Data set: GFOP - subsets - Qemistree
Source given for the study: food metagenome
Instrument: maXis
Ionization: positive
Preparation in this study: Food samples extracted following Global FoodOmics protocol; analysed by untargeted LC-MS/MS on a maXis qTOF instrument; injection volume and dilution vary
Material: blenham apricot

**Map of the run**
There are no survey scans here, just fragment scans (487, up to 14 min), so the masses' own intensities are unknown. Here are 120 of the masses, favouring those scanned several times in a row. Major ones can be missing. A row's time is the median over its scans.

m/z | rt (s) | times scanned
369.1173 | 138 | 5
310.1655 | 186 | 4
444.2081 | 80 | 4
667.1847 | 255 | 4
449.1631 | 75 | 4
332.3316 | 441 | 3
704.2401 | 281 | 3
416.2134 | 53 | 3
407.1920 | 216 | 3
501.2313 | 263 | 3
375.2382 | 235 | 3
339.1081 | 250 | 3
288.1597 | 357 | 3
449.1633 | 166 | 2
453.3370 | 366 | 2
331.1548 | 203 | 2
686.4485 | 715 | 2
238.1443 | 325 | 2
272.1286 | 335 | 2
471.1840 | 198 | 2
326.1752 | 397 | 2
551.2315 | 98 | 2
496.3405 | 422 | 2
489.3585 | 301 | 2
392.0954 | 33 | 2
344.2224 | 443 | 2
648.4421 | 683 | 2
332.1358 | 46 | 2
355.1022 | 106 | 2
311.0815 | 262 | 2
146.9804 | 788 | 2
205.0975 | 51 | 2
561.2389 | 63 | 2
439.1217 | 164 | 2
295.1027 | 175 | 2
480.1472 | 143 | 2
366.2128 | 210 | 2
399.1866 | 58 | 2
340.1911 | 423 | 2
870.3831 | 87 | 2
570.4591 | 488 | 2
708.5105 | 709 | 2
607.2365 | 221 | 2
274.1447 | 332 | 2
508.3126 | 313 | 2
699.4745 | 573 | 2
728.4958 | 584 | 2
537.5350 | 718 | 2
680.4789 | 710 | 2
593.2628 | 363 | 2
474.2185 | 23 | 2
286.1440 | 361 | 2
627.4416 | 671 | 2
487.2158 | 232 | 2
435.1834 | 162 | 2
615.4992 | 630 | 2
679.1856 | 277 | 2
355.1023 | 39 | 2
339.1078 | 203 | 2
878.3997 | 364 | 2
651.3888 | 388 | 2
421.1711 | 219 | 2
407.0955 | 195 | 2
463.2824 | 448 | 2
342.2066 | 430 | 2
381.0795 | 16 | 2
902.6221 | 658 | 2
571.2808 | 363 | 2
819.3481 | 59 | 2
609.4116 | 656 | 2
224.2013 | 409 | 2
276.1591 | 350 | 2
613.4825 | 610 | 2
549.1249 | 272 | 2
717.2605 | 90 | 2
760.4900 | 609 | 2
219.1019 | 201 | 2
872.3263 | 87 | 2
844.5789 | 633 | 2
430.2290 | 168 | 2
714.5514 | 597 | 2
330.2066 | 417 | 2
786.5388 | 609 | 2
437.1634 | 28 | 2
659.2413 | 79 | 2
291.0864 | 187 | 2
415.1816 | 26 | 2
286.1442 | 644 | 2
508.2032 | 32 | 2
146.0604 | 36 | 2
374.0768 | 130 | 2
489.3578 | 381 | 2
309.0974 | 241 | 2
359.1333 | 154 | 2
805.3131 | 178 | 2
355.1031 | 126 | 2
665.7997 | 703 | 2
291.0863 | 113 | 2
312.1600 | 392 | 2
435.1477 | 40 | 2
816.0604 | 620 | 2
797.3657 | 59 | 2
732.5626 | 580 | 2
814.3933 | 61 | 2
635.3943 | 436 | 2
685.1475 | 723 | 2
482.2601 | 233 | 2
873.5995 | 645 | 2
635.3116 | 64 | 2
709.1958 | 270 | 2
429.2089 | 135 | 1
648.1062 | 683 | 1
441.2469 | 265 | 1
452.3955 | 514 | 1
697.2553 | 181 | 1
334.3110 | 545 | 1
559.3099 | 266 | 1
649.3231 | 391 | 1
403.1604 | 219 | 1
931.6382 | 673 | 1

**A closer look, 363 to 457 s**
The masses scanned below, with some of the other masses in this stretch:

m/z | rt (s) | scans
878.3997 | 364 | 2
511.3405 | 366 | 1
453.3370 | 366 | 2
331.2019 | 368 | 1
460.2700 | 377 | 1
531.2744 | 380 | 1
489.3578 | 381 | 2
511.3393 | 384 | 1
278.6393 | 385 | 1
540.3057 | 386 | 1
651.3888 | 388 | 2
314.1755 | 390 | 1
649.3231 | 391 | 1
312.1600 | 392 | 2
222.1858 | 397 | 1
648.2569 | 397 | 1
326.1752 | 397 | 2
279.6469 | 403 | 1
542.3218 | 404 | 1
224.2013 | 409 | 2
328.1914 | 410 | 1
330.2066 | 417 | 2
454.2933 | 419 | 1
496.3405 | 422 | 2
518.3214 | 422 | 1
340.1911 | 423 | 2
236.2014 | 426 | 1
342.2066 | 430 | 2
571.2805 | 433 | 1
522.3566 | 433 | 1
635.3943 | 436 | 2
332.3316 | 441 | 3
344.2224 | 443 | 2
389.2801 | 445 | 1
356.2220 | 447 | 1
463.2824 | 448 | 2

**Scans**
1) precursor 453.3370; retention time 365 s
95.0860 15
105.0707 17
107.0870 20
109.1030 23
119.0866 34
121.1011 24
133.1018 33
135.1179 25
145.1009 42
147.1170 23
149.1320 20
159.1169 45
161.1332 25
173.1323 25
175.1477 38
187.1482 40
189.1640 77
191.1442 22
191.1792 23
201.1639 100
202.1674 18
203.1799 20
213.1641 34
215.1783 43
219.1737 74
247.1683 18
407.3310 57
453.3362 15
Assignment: Ion formula C30H45O3+; adduct and structure open. Likely class: Prenol lipids.

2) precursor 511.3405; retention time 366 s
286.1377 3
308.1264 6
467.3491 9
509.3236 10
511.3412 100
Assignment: Likely formula C30H48O5 ([M+Na]+, ion C30H48NaO5+).

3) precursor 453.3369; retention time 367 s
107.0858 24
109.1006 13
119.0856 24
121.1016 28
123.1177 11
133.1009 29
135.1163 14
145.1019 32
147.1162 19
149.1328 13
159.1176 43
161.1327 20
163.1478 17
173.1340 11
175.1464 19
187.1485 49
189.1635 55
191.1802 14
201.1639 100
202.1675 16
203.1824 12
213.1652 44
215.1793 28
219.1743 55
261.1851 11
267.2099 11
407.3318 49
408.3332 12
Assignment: Ion formula C30H45O3+; adduct and structure open. Likely class: Prenol lipids.

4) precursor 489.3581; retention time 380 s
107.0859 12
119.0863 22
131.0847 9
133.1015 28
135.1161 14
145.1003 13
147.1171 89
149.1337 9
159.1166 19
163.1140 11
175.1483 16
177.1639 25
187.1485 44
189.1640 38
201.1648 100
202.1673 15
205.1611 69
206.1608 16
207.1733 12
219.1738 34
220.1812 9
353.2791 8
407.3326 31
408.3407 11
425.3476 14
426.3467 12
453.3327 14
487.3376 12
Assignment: Peaks explained: 201.1648 C15H21+, 189.1640 C14H21+, 187.1485 C14H19+, 147.1171 C11H15+. [M+H]+ of C30H48O5: euscaphic acid, CC1CCC2(C(=O)O)CCC3(C)C(=CCC4C5(C)CC(O)C(O)C(C)(C)C5CCC43C)C2C1(C)O, or an isomer much like it. Likely class: Prenol lipids.
Chance of each structure for C30H48O5 [M+H]+: euscaphic acid, CC1CCC2(C(=O)O)CCC3(C)C(=CCC4C5(C)CC(O)C(O)C(C)(C)C5CCC43C)C2C1(C)O 0.28; arjunic acid, CC1(C)CCC2(C(=O)O)CCC3(C)C(=CCC4C5(C)CC(O)C(O)C(C)(C)C5CCC43C)C2C1O 0.07; CC(C(=O)O)C1(O)CCC2C3=CCC4C5(C)CC(O)C(O)C(C)(C)C5CCC4(C)C3(C)CCC21C 0.04; CC1(C)CCC2(C(=O)O)CCC3(C)C(=CCC4C5(C)CC(O)C(O)C(C)(C)C5CCC43C)C2(O)C1 0.04; not listed 0.57

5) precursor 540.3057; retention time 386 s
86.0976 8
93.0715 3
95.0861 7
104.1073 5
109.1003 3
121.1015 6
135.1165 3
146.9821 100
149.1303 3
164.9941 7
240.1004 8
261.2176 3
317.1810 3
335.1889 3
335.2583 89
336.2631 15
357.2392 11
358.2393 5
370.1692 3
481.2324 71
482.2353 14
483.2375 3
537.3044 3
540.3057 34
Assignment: Peaks explained: 335.2583 C21H35O3+, 146.9821 C2H5NaO4P+. Likely formula C26H48NO7P ([M+Na]+, ion C26H48NNaO7P+). Likely class: Glycerophospholipids.

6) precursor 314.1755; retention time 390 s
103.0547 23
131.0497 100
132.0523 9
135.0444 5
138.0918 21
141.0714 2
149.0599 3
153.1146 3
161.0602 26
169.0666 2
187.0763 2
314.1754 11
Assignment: Ion formula C19H24NO3+; adduct and structure open. Likely class: Benzodioxoles.

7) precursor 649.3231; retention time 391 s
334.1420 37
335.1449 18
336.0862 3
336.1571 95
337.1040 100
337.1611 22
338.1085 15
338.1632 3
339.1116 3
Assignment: Tentative composition C38H46N2NaO6+.

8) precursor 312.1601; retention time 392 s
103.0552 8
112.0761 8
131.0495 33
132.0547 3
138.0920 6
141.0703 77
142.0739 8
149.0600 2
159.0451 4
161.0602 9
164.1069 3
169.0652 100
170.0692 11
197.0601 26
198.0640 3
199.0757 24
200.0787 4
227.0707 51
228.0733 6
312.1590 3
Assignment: Fragment formulas: 227.0707 C14H11O3+, 169.0652 C12H9O+, 141.0703 C11H9+, 131.0495 C9H7O+. Ion formula C19H22NO3+; adduct and structure open. Likely class: Benzodioxoles.

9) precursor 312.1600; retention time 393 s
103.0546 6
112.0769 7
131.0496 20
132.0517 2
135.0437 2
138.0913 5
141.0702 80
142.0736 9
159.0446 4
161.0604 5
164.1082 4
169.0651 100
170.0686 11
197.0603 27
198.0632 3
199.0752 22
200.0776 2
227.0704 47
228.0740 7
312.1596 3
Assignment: Assigned ions: 227.0704 C14H11O3+, 197.0603 C13H9O2+, 169.0651 C12H9O+, 141.0702 C11H9+. Ion formula C19H22NO3+; adduct and structure open. Likely class: Benzodioxoles.

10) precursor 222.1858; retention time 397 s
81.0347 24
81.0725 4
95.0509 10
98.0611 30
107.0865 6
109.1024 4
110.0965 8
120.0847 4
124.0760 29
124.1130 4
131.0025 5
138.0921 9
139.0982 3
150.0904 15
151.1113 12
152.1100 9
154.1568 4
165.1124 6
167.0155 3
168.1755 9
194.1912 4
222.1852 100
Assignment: Precursor loses CO to 194.1912. Tentative composition C14H24NO+. This spectrum alone may not be enough to confirm it.

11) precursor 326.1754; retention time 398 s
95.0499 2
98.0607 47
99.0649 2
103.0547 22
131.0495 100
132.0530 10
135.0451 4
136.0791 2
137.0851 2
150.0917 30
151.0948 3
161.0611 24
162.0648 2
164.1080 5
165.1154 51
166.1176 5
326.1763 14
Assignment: Ion formula C20H24NO3+; adduct and structure open. Likely class: Benzodioxoles.

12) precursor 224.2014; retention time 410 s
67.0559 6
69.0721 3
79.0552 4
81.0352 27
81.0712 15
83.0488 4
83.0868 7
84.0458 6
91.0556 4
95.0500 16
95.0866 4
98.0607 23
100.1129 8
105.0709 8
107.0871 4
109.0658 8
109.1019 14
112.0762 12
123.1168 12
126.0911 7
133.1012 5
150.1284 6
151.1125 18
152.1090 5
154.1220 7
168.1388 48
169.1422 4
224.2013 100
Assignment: Precursor loses C4H8 to 168.1388. Assigned product ions: 168.1388 C10H18NO+, 151.1125 C10H15O+, 98.0607 C5H8NO+, 95.0500 C6H7O+. Likely the lipid FA 10:2 amide of isobutylamine (C14H25NO, [M+H]+).

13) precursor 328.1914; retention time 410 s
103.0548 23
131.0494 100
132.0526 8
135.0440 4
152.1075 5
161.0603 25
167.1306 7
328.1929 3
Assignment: Fragments: 161.0603 C10H9O2+, 152.1075 C9H14NO+, 131.0494 C9H7O+, 103.0548 C8H7+. Ion formula C20H26NO3+; adduct and structure open. Likely class: Benzodioxoles.

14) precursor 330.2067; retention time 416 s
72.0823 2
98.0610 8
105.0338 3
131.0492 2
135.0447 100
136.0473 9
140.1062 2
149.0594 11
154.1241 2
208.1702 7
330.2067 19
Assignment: Fragment formulas: 208.1702 C13H22NO+, 149.0594 C9H9O2+, 135.0447 C8H7O2+, 98.0610 C5H8NO+. Ion formula C20H28NO3+; adduct and structure open. Likely class: Benzodioxoles.

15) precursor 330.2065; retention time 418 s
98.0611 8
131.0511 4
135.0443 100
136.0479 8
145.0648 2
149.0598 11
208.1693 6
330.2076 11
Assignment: Ion formula C20H28NO3+; adduct and structure open. Likely class: Benzodioxoles.

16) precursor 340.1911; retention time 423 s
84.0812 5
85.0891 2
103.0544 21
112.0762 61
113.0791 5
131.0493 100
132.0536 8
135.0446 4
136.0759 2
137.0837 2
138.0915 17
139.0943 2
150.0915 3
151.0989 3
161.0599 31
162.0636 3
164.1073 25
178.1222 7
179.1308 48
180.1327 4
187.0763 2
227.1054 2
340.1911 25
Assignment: Assigned ions: 164.1073 C10H14NO+, 161.0599 C10H9O2+, 138.0915 C8H12NO+, 131.0493 C9H7O+, 112.0762 C6H10NO+, 103.0544 C8H7+. Ion formula C21H26NO3+; adduct and structure open. Likely class: Benzodioxoles.

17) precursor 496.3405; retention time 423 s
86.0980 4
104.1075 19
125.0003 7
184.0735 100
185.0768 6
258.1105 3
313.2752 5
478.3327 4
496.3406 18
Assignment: Peaks explained: 184.0735 C5H15NO4P+, 104.1075 C5H14NO+. Lipid: LPC 16:0 (C24H50NO7P, [M+H]+).

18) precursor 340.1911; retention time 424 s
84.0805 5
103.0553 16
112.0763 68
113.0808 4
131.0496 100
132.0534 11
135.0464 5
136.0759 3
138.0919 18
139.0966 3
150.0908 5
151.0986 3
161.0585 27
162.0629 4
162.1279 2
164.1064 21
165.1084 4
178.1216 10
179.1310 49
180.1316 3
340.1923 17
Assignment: Peaks explained: 138.0919 C8H12NO+, 131.0496 C9H7O+, 112.0763 C6H10NO+. Ion formula C21H26NO3+; adduct and structure open. Likely class: Benzodioxoles.

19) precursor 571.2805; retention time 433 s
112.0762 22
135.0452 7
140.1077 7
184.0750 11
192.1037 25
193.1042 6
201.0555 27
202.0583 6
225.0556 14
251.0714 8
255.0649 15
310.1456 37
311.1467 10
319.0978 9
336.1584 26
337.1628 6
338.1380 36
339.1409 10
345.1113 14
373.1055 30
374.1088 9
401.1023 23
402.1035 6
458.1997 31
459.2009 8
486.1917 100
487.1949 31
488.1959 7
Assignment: Fragments: 486.1917 C29H28NO6+, 401.1023 C24H17O6+, 310.1456 C19H20NO3+, 201.0555 C12H9O3+. Likely formula C34H38N2O6 ([M+H]+, ion C34H39N2O6+). Likely class: Benzodioxoles.
Chance of each structure for C34H38N2O6 [M+H]+: O=C(C1C=CC(c2ccc3c(c2)OCO3)C(C=Cc2ccc3c(c2)OCO3)C1C(=O)N1CCCCC1)N1CCCCC1 0.14; O=C(C1C=CC(c2ccc3c(c2)OCO3)C(C(=O)N2CCCCC2)C1C=Cc1ccc2c(c1)OCO2)N1CCCCC1 0.05; O=C(C=CC1C(C(=O)N2CCCCC2)C(C=Cc2ccc3c(c2)OCO3)C1c1ccc2c(c1)OCO2)N1CCCCC1 0.03; O=C(C=CC1C(C(=O)N2CCCCC2)C=CC(c2ccc3c(c2)OCO3)C1c1ccc2c(c1)OCO2)N1CCCCC1 0.03; not listed 0.75

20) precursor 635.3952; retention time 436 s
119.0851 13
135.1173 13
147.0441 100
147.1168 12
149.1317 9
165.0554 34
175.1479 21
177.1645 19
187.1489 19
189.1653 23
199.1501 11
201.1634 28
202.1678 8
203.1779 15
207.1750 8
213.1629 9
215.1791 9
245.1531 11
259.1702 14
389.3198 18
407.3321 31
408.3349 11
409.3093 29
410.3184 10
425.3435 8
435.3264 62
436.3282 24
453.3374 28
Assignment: Assigned ions: 453.3374 C30H45O3+, 435.3264 C30H43O2+, 407.3321 C29H43O+, 189.1653 C14H21+, 165.0554 C9H9O3+, 147.0441 C9H7O2+. Likely formula C39H54O7 ([M+H]+, ion C39H55O7+).

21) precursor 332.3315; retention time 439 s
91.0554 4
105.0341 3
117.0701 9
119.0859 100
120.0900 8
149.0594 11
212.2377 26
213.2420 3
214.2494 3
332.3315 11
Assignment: Likely dodecyl-[(4-ethylphenyl)methyl]-dimethylazanium, CCCCCCCCCCCC[N+](C)(C)Cc1ccc(CC)cc1 or a close isomer (C23H42N, [M]+). Likely class: Benzene and substituted derivatives.

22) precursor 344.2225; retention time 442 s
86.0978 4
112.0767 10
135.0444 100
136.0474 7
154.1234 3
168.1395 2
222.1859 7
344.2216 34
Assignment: Fragment formulas: 222.1859 C14H24NO+, 135.0444 C8H7O2+, 112.0767 C6H10NO+. Neutral formula C21H29NO3 ([M+H]+); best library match Piperolein B, SMILES O=C(CCCCCCC=Cc1ccc2c(c1)OCO2)N1CCCCC1. A positional isomer or stereoisomer could give the same spectrum. Compound class: Organoheterocyclic compounds > Benzodioxoles.

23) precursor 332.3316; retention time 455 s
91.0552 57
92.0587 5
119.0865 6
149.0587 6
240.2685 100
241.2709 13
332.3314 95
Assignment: Fragments: 240.2685 C16H34N+, 119.0865 C9H11+, 91.0552 C7H7+. Ion formula C23H42N+; adduct and structure open. Likely class: Benzene and substituted derivatives.

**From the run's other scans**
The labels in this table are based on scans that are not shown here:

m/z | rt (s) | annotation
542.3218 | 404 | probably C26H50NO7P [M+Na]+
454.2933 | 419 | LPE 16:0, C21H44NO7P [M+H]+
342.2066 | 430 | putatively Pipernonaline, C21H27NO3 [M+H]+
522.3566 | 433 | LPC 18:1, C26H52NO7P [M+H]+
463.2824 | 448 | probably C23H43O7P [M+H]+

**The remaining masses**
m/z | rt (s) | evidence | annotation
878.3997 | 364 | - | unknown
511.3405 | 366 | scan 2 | probably C30H48O5 [M+Na]+
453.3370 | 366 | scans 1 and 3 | C30H45O3+
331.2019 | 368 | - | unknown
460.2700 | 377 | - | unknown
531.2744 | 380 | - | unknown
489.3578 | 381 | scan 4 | euscaphic acid or an isomer, C30H48O5 [M+H]+
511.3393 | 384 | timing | probably [M+Na]+ of the molecule that gives 489.3578 (euscaphic acid or an isomer)
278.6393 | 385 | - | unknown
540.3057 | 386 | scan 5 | probably C26H48NO7P [M+Na]+
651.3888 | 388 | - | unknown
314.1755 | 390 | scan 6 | C19H24NO3+
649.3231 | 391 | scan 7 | tentatively C38H46N2NaO6+
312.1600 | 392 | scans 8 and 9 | C19H22NO3+
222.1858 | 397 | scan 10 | tentatively C14H24NO+
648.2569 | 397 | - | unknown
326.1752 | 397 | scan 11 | C20H24NO3+
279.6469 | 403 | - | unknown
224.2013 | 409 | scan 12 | likely FA 10:2 amide of isobutylamine, C14H25NO [M+H]+
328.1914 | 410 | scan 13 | C20H26NO3+
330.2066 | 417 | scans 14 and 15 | C20H28NO3+
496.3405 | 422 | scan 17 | LPC 16:0, C24H50NO7P [M+H]+
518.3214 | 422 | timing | probably [M+Na]+ of the molecule that gives 496.3405 (LPC 16:0)
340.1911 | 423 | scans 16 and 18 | C21H26NO3+
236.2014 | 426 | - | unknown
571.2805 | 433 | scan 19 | probably C34H38N2O6 [M+H]+
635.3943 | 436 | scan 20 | probably C39H54O7 [M+H]+
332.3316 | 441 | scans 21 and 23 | likely dodecyl-[(4-ethylphenyl)methyl]-dimethylazanium or an isomer, C23H42N [M]+, usually a lab contaminant
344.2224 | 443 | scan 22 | putatively Piperolein B, C21H29NO3 [M+H]+
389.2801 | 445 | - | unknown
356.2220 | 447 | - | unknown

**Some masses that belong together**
- At 381 s, 2 masses probably come from one molecule, euscaphic acid or an isomer (C30H48O5): 489.3578 [M+H]+ and 511.3393 [M+Na]+.
- At 422 s, 2 masses probably come from one molecule, LPC 16:0 (C24H50NO7P): 496.3405 [M+H]+ and 518.3214 [M+Na]+.